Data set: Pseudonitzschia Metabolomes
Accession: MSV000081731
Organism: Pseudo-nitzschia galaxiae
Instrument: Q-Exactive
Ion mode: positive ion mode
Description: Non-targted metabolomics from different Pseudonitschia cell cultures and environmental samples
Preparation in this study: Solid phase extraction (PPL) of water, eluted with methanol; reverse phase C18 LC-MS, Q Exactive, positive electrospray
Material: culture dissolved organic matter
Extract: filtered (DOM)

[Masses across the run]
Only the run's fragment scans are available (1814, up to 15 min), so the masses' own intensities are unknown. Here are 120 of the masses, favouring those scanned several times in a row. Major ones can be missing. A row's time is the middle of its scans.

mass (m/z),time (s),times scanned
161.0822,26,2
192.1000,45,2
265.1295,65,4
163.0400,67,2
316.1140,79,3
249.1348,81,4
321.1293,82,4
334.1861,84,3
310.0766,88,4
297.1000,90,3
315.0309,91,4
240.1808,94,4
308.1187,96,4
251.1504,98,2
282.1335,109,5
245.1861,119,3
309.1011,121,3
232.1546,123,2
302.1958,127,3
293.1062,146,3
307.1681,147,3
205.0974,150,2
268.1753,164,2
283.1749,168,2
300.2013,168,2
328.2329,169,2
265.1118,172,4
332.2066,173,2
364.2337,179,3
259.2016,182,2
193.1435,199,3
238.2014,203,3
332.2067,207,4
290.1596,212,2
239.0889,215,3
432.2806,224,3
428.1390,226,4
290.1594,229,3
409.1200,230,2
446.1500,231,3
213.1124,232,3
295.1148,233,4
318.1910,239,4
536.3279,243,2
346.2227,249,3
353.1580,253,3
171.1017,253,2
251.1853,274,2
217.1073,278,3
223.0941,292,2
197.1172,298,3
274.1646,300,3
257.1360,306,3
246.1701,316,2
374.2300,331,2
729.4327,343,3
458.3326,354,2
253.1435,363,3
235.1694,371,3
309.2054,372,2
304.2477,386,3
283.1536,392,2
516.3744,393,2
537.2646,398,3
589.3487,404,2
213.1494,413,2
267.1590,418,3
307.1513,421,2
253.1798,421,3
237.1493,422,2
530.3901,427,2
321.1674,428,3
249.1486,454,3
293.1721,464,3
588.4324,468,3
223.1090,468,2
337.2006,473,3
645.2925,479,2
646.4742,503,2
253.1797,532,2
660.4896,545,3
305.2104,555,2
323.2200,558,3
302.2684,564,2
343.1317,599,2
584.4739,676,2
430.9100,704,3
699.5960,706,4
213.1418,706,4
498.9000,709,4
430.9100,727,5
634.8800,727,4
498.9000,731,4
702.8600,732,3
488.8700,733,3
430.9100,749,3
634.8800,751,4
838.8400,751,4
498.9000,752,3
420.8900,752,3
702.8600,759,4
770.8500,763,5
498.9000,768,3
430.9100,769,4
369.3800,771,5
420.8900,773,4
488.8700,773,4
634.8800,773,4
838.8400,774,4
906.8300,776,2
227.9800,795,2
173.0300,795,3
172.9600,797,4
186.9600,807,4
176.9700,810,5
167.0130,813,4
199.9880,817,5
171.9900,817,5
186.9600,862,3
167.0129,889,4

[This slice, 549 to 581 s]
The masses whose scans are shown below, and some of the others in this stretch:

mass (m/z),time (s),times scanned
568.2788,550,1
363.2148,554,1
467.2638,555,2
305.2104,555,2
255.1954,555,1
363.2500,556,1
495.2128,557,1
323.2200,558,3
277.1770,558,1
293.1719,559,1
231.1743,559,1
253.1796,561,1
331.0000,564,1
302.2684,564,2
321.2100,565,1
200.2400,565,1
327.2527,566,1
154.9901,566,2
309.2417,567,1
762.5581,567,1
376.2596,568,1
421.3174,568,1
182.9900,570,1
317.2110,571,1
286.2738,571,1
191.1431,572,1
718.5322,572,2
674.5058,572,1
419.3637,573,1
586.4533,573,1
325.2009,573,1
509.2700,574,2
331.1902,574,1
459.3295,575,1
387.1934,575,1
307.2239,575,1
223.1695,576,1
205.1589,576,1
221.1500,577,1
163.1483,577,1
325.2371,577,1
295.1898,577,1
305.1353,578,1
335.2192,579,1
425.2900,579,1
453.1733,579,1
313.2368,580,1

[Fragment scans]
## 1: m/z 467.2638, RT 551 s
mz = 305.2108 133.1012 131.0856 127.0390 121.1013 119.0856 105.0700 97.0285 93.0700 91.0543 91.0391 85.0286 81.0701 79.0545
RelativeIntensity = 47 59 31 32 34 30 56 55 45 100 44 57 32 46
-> Likely the lipid MGMG 16:4 (C25H40O9, [M+H-H2O]+).
Fragment ions:
  79.0545 C6H7+
  81.0701 C6H9+
  85.0286 C4H5O2+
  91.0391 C3H7O3+
  91.0543 C7H7+
  93.0700 C7H9+
  97.0285 C5H5O2+
  105.0700 C8H9+
  119.0856 C9H11+
  121.1013 C9H13+
  127.0390 C6H7O3+
  131.0856 C10H11+
  133.1012 C10H13+
  305.2108 C19H29O3+

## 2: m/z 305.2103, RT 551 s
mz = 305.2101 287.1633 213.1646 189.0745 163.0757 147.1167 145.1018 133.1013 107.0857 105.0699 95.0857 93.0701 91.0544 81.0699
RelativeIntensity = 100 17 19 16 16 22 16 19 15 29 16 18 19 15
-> A weak lead: MG 16:4, C19H30O4, [M+H-H2O]+.
Fragment ions:
  81.0699 C6H9+
  91.0544 C7H7+
  93.0701 C7H9+
  95.0857 C7H11+
  105.0699 C8H9+
  107.0857 C8H11+
  133.1013 C10H13+
  145.1018 C11H13+
  147.1167 C11H15+
  163.0757 C10H11O2+
  213.1646 C16H21+
  305.2101 C19H29O3+ precursor

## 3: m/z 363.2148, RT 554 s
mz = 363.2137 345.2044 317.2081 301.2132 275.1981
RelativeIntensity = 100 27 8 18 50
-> Ion C19H32NaO5+, likely [M+Na]+ of C19H32O5; structure open.
Fragment ions:
  275.1981 C16H28NaO2+
  301.2132 C18H30NaO2+
  317.2081 C18H30NaO3+
  345.2044 C19H30NaO4+
  363.2137 C19H32NaO5+ precursor

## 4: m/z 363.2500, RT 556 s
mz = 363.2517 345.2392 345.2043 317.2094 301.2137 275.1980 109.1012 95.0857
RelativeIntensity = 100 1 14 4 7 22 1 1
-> Ion C20H36NaO4+, likely [M+Na]+ of C20H36O4; structure open.
Fragment ions:
  95.0857 C7H11+
  109.1012 C8H13+
  275.1980 C16H28NaO2+
  301.2137 C18H30NaO2+
  317.2094 C18H30NaO3+
  345.2392 C20H34NaO3+
  363.2517 C20H36NaO4+ precursor

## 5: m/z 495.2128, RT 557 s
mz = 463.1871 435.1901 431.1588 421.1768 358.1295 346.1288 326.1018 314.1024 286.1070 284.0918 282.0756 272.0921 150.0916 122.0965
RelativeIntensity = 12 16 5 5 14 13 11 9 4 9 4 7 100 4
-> Ion C27H31N2O7+, likely [M+H]+ of C27H30N2O7; structure open.
Fragment ions:
  122.0965 C8H12N+
  150.0916 C9H12NO+
  272.0921 C15H14NO4+
  282.0756 C16H12NO4+
  284.0918 C16H14NO4+
  286.1070 C16H16NO4+
  314.1024 C17H16NO5+
  326.1018 C18H16NO5+
  346.1288 C18H20NO6+
  358.1295 C19H20NO6+
  421.1768 C24H25N2O5+
  431.1588 C25H23N2O5+
  435.1901 C25H27N2O5+
  463.1871 C26H27N2O6+

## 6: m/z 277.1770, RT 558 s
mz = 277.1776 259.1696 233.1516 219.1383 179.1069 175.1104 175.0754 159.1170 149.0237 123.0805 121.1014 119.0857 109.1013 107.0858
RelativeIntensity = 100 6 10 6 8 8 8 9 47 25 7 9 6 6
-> Tentative composition C15H26NaO3+.
Fragment ions:
  107.0858 C8H11+
  109.1013 C8H13+
  119.0857 C9H11+
  121.1014 C9H13+
  123.0805 C8H11O+
  159.1170 C12H15+
  175.1104 C10H16NaO+
  179.1069 C11H15O2+
  233.1516 C13H22NaO2+
  277.1776 C15H26NaO3+ precursor

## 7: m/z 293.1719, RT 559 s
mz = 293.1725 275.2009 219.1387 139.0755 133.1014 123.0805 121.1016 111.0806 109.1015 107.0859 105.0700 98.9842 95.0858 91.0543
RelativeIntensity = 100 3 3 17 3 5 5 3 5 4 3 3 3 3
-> Tentative composition C15H26NaO4+. This ion alone may not settle the call.
Fragment ions:
  91.0543 C7H7+
  95.0858 C7H11+
  105.0700 C8H9+
  107.0859 C8H11+
  109.1015 C8H13+
  111.0806 C7H11O+
  121.1016 C9H13+
  123.0805 C8H11O+
  133.1014 C10H13+
  139.0755 C8H11O2+
  219.1387 C14H19O2+
  293.1725 C15H26NaO4+ precursor

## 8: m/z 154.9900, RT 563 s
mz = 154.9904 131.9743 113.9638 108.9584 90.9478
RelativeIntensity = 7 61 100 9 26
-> Reads as iron adduct ion (FeC4H7N2O+).

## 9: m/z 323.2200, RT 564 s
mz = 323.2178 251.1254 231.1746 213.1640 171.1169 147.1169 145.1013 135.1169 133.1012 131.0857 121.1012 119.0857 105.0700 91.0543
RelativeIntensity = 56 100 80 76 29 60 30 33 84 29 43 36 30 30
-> This mass peaks at the same time as that of scan 2, and together they fit one molecule, C19H30O4, as [M+H-H2O]+ there and [M+H]+ here. From this scan alone: Low-mass fragments fit 147.1169 C11H15+, 145.1013 C11H13+, 135.1169 C10H15+, 133.1012 C10H13+, 131.0857 C10H11+, 121.1012 C9H13+, 119.0857 C9H11+, 105.0700 C8H9+, 91.0543 C7H7+. Commonly read as 91.0543 (benzyl or tropylium), though other structures fit. Candidate ion formulas, none certain: C17H32NaO4+, score 0.11.

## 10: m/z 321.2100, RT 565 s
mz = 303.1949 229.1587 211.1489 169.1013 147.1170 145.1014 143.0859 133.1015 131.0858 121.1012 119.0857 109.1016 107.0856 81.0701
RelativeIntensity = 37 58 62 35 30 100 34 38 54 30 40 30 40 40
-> Low-mass fragments fit 147.1170 C11H15+, 145.1014 C11H13+, 143.0859 C11H11+, 133.1015 C10H13+, 131.0858 C10H11+, 121.1012 C9H13+, 119.0857 C9H11+, 109.1016 C8H13+, 107.0856 C8H11+, 81.0701 C6H9+.

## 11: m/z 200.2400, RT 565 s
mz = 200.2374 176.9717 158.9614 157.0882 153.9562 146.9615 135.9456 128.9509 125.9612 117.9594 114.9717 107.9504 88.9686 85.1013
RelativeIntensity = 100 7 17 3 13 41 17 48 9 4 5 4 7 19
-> Likely inorganic or metal-containing ion.

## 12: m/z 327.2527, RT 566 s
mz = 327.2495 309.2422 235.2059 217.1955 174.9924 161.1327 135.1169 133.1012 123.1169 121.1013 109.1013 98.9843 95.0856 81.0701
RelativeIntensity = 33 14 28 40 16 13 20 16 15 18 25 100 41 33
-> Composition C19H35O4+; not identified further.
Fragment ions:
  81.0701 C6H9+
  95.0856 C7H11+
  109.1013 C8H13+
  121.1013 C9H13+
  123.1169 C9H15+
  133.1012 C10H13+
  135.1169 C10H15+
  161.1327 C12H17+
  217.1955 C16H25+
  235.2059 C16H27O+
  309.2422 C19H33O3+
  327.2495 C19H35O4+ precursor

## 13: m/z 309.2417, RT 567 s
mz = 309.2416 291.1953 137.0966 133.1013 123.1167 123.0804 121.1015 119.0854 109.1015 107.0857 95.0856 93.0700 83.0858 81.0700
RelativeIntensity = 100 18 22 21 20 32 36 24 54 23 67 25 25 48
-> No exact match. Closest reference: FA 20:3 ([M+H]+ 307.2632), shifted by +1.9793 (+O -CH2). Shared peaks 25, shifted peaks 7. So [M+H]+ of C19H32O3. The formula is firmer than the structure.
Fragment ions:
  81.0700 C6H9+
  83.0858 C6H11+
  93.0700 C7H9+
  95.0856 C7H11+
  107.0857 C8H11+
  109.1015 C8H13+
  119.0854 C9H11+
  121.1015 C9H13+
  123.0804 C8H11O+
  123.1167 C9H15+
  133.1013 C10H13+
  137.0966 C9H13O+
  309.2416 C19H33O3+ precursor

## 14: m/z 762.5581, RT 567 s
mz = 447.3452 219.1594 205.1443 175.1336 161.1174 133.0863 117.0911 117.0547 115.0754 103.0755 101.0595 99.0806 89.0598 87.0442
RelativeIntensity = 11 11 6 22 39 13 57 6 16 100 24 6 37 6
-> Low-mass fragments fit 161.1174 C8H17O3+, 133.0863 C6H13O3+, 117.0911 C6H13O2+, 117.0547 C5H9O3+, 115.0754 C6H11O2+, 103.0755 C5H11O2+, 99.0806 C6H11O+, 89.0598 C4H9O2+, 87.0442 C4H7O2+. Commonly read as 89.0598 (polyethylene glycol unit), though other structures fit.

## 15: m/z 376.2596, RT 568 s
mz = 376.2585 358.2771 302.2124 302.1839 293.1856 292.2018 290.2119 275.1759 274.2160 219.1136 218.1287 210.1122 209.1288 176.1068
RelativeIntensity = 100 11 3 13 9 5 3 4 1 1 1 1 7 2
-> Ion C21H34N3O3+, likely [M+H]+ of C21H33N3O3; structure open. Class: Benzene and substituted derivatives. This scan alone may not settle the call.
Fragment ions:
  176.1068 C11H14NO+
  209.1288 C11H17N2O2+
  210.1122 C11H16NO3+
  218.1287 C12H16N3O+
  219.1136 C12H15N2O2+
  274.2160 C18H28NO+
  275.1759 C16H23N2O2+
  290.2119 C18H28NO2+
  292.2018 C16H26N3O2+
  293.1856 C16H25N2O3+
  302.2124 C19H28NO2+
  376.2585 C21H34N3O3+ precursor
Ranked candidates for C21H33N3O3 [M+H]+:
  CC(C)(C)C(=O)Nc1cc(NC(=O)C(C)(C)C)cc(NC(=O)C(C)(C)C)c1 (0.15)
  not listed (0.85)

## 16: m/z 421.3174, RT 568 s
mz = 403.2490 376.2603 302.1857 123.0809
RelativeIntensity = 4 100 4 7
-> Mass differences fit C2H7N to 376.2603. Low-mass fragments fit 123.0809 C8H11O+. Candidate ion formulas, none certain: C23H41N4O3+, score 0.23.

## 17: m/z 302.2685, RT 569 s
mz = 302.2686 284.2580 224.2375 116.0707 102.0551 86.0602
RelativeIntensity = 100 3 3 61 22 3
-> Likely CCCCCCCCCCCCCNC(C(=O)O)C(C)O or a close isomer (C17H35NO3, [M+H]+).
Fragment ions:
  86.0602 C4H8NO+
  102.0551 C4H8NO2+
  116.0707 C5H10NO2+
  224.2375 C15H30N+
  284.2580 C17H34NO2+
  302.2686 C17H36NO3+ precursor

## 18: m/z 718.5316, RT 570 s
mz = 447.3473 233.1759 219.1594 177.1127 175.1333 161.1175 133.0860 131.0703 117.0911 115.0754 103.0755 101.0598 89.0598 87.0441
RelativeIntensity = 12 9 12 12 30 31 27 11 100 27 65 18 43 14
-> Ion C35H76NO13+, likely [M+NH4]+ of C35H72O13; structure open.
Fragment ions:
  87.0441 C4H7O2+
  89.0598 C4H9O2+
  101.0598 C5H9O2+
  103.0755 C5H11O2+
  115.0754 C6H11O2+
  117.0911 C6H13O2+
  131.0703 C6H11O3+
  133.0860 C6H13O3+
  161.1175 C8H17O3+
  175.1333 C9H19O3+
  177.1127 C8H17O4+
  219.1594 C11H23O4+
  233.1759 C12H25O4+
Ranked candidates for C35H72O13 [M+NH4]+:
  CC(O)COC(C)COC(C)COC(C)COC(C)COC(C)COC(C)COC(C)COC(C)COC(C)COC(C)COCCO (in silico) (0.13)
  CC(CO)OCC(C)OCC(C)OCC(C)OCC(C)OCC(C)OCC(C)OCC(C)OCC(C)OCC(C)OCC(C)OCCO (in silico) (0.05)
  not listed (0.82)

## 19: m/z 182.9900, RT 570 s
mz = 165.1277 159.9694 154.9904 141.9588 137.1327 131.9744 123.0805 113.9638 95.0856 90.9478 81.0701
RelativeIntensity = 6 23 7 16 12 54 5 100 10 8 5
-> Likely inorganic or metal-containing ion.

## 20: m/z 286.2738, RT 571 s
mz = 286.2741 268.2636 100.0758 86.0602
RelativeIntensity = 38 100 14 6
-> Ion C17H36NO2+, likely [M+H]+ of C17H35NO2; structure open.
Fragment ions:
  86.0602 C4H8NO+
  100.0758 C5H10NO+
  268.2636 C17H34NO+
  286.2741 C17H36NO2+ precursor

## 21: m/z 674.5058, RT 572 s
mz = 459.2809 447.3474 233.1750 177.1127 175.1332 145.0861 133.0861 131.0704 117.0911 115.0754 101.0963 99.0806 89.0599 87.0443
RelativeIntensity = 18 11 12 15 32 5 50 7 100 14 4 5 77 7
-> Likely PPG (11), CC(O)COC(C)COC(C)COC(C)COC(C)COC(C)COC(C)COC(C)COC(C)COC(C)COC(C)CO or a close isomer (C33H68O12, [M+NH4]+). Class: Organooxygen compounds.
Fragment ions:
  87.0443 C4H7O2+
  89.0599 C4H9O2+
  99.0806 C6H11O+
  101.0963 C6H13O+
  115.0754 C6H11O2+
  117.0911 C6H13O2+
  131.0704 C6H11O3+
  133.0861 C6H13O3+
  145.0861 C7H13O3+
  175.1332 C9H19O3+
  177.1127 C8H17O4+
  233.1750 C12H25O4+
  459.2809 C20H43O11+
Ranked candidates for C33H68O12 [M+NH4]+:
  PPG (11), CC(O)COC(C)COC(C)COC(C)COC(C)COC(C)COC(C)COC(C)COC(C)COC(C)COC(C)CO (0.49)
  not listed (0.51)

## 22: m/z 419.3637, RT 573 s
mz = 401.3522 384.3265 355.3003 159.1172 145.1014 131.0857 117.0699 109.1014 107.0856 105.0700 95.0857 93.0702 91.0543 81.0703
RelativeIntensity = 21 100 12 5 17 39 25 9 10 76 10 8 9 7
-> Ion C26H47N2O2+, likely [M+H]+ of C26H46N2O2; structure open.
Fragment ions:
  81.0703 C6H9+
  91.0543 C7H7+
  93.0702 C7H9+
  95.0857 C7H11+
  105.0700 C8H9+
  107.0856 C8H11+
  109.1014 C8H13+
  117.0699 C9H9+
  131.0857 C10H11+
  145.1014 C11H13+
  159.1172 C12H15+
  355.3003 C25H39O+
  384.3265 C26H42NO+
  401.3522 C26H45N2O+

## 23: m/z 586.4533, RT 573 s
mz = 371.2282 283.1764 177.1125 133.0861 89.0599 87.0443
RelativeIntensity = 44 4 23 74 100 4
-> Ion C29H64NO10+, likely [M+NH4]+ of C29H60O10; structure open.
Fragment ions:
  87.0443 C4H7O2+
  89.0599 C4H9O2+
  133.0861 C6H13O3+
  177.1125 C8H17O4+
  283.1764 C12H27O7+
  371.2282 C16H35O9+

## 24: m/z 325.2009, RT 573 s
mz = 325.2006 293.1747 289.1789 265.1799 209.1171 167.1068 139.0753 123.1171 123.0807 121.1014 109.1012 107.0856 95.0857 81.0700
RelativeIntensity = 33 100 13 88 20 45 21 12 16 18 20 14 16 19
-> Ion C18H29O5+, likely [M+H]+ of C18H28O5; structure open.
Fragment ions:
  81.0700 C6H9+
  95.0857 C7H11+
  107.0856 C8H11+
  109.1012 C8H13+
  121.1014 C9H13+
  123.0807 C8H11O+
  123.1171 C9H15+
  139.0753 C8H11O2+
  167.1068 C10H15O2+
  209.1171 C12H17O3+
  265.1799 C16H25O3+
  289.1789 C18H25O3+
  293.1747 C17H25O4+
  325.2006 C18H29O5+ precursor

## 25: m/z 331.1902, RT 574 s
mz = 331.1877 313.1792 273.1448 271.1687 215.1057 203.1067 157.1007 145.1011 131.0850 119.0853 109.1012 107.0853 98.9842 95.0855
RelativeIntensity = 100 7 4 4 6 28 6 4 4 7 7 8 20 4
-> Mass differences fit H2O to 313.1792, C2H4O2 to 271.1687. Low-mass fragments fit 157.1007 C12H13+, 145.1011 C11H13+, 131.0850 C10H11+, 119.0853 C9H11+, 109.1012 C8H13+, 107.0853 C8H11+, 95.0855 C7H11+.

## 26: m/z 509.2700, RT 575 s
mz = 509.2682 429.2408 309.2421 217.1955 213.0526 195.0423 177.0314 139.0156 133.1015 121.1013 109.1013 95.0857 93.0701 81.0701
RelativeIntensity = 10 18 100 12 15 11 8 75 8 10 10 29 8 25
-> Low-mass fragments fit 133.1015 C10H13+, 121.1013 C9H13+, 109.1013 C8H13+, 95.0857 C7H11+, 93.0701 C7H9+, 81.0701 C6H9+.

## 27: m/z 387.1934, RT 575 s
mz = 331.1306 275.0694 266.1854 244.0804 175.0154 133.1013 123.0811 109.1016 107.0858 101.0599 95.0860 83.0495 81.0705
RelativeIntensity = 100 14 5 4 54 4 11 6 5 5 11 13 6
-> Tentative composition C21H27N2O5+.
Fragment ions:
  81.0705 C6H9+
  83.0495 C5H7O+
  95.0860 C7H11+
  101.0599 C5H9O2+
  107.0858 C8H11+
  109.1016 C8H13+
  123.0811 C8H11O+
  133.1013 C10H13+
  331.1306 C17H19N2O5+

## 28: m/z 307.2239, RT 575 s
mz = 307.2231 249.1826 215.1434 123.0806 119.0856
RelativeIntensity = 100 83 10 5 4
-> Tentative composition C17H32NaO3+. This scan alone may not settle the call.
Fragment ions:
  119.0856 C9H11+
  123.0806 C8H11O+
  249.1826 C14H26NaO2+
  307.2231 C17H32NaO3+ precursor

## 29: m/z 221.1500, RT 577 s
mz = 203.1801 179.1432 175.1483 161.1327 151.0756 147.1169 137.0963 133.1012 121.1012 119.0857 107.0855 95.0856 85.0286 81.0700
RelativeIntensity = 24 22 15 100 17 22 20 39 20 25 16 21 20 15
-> Low-mass fragments fit 95.0856 C7H11+, 85.0286 C4H5O2+, 81.0700 C6H9+.

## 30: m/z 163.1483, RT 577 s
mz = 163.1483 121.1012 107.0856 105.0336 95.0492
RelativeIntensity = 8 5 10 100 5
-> Tentative composition C12H19+. Some main peaks are unassigned, so the spectrum may be mixed.

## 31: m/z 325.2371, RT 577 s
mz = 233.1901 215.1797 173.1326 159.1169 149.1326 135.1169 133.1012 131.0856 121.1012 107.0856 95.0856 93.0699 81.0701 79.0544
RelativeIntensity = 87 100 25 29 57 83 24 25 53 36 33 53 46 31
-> Likely the lipid MG 16:3 (C19H32O4, [M+H]+).
Fragment ions:
  79.0544 C6H7+
  81.0701 C6H9+
  93.0699 C7H9+
  95.0856 C7H11+
  107.0856 C8H11+
  121.1012 C9H13+
  131.0856 C10H11+
  133.1012 C10H13+
  135.1169 C10H15+
  149.1326 C11H17+
  159.1169 C12H15+
  173.1326 C13H17+
  215.1797 C16H23+
  233.1901 C16H25O+

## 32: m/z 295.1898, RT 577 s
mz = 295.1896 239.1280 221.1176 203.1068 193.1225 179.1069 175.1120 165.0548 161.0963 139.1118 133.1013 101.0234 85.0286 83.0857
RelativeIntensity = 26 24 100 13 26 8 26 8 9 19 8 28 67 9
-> Ion C17H27O4+, likely [M+H]+ of C17H26O4; structure open.
Fragment ions:
  83.0857 C6H11+
  85.0286 C4H5O2+
  101.0234 C4H5O3+
  133.1013 C10H13+
  139.1118 C9H15O+
  161.0963 C11H13O+
  165.0548 C9H9O3+
  175.1120 C12H15O+
  179.1069 C11H15O2+
  193.1225 C12H17O2+
  221.1176 C13H17O3+
  239.1280 C13H19O4+
  295.1896 C17H27O4+ precursor

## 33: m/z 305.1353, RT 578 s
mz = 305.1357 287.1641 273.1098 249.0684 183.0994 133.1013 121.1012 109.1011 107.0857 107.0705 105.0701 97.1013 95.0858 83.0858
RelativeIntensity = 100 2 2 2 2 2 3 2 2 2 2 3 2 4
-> Tentative composition C15H22NaO5+. This ion alone may not settle the call.
Fragment ions:
  83.0858 C6H11+
  95.0858 C7H11+
  97.1013 C7H13+
  105.0701 C8H9+
  107.0705 C4H11O3+
  107.0857 C8H11+
  109.1011 C8H13+
  121.1012 C9H13+
  133.1013 C10H13+
  183.0994 C8H16NaO3+
  273.1098 C14H18NaO4+
  305.1357 C15H22NaO5+ precursor

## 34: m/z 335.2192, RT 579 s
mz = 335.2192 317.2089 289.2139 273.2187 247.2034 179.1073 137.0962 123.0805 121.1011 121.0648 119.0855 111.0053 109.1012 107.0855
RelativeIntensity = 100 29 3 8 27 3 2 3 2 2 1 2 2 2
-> Ion C18H32NaO4+, likely [M+Na]+ of C18H32O4; structure open.
Fragment ions:
  107.0855 C8H11+
  109.1012 C8H13+
  111.0053 C3H4NaO3+
  119.0855 C9H11+
  121.0648 C8H9O+
  121.1011 C9H13+
  123.0805 C8H11O+
  137.0962 C9H13O+
  179.1073 C11H15O2+
  247.2034 C15H28NaO+
  273.2187 C17H30NaO+
  289.2139 C17H30NaO2+
  317.2089 C18H30NaO3+
  335.2192 C18H32NaO4+ precursor

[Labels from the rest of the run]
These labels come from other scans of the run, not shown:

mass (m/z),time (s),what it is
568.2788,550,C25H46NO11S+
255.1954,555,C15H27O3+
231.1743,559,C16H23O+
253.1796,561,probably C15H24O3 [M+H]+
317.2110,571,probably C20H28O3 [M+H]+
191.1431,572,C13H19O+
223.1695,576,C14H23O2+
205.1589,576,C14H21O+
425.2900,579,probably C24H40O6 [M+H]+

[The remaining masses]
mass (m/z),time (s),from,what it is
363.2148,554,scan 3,probably C19H32O5 [M+Na]+
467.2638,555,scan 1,"likely MGMG 16:4, C25H40O9 [M+H-H2O]+"
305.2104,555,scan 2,"tentatively MG 16:4, C19H30O4 [M+H-H2O]+"
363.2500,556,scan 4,probably C20H36O4 [M+Na]+
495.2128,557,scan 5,probably C27H30N2O7 [M+H]+
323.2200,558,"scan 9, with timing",probably [M+H]+ of the molecule that gives 305.2104 (tentatively MG 16:4)
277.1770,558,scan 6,tentatively C15H26NaO3+
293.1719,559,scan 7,tentatively C15H26NaO4+
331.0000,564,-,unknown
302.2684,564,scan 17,"likely CCCCCCCCCCCCCNC(C(=O)O)C(C)O or an isomer, C17H35NO3 [M+H]+"
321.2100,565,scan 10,unknown
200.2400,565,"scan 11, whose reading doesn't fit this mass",unknown
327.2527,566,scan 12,C19H35O4+
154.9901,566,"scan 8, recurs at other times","probably an iron adduct ion (perhaps background, or a peak's tail)"
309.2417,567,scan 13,probably C19H32O3 [M+H]+
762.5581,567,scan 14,unknown
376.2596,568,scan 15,probably C21H33N3O3 [M+H]+
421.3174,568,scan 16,unknown
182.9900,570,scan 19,probably an inorganic or metal-containing ion
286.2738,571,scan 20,probably C17H35NO2 [M+H]+
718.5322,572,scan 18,probably C35H72O13 [M+NH4]+
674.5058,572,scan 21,"likely PPG (11) or an isomer, C33H68O12 [M+NH4]+, usually a lab contaminant"
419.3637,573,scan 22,probably C26H46N2O2 [M+H]+
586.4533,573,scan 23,probably C29H60O10 [M+NH4]+
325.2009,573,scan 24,probably C18H28O5 [M+H]+
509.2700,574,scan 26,unknown
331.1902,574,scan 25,unknown
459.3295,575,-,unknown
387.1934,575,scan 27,tentatively C21H27N2O5+
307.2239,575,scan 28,tentatively C17H32NaO3+
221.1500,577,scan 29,unknown
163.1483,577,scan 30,tentatively C12H19+ (the spectrum may be mixed)
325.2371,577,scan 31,"likely MG 16:3, C19H32O4 [M+H]+"
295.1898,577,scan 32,probably C17H26O4 [M+H]+
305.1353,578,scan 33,tentatively C15H22NaO5+
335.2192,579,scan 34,probably C18H32O4 [M+Na]+
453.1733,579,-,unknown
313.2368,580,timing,probably [M+H]+ of the molecule that gives 335.2192 (C18H32O4)

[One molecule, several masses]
- At 555 s, 2 masses probably come from one molecule, tentatively MG 16:4 (C19H30O4): 305.2104 [M+H-H2O]+ and 323.2200 [M+H]+.
- At 579 s, 2 masses probably come from one molecule, C18H32O4: 335.2192 [M+Na]+ and 313.2368 [M+H]+.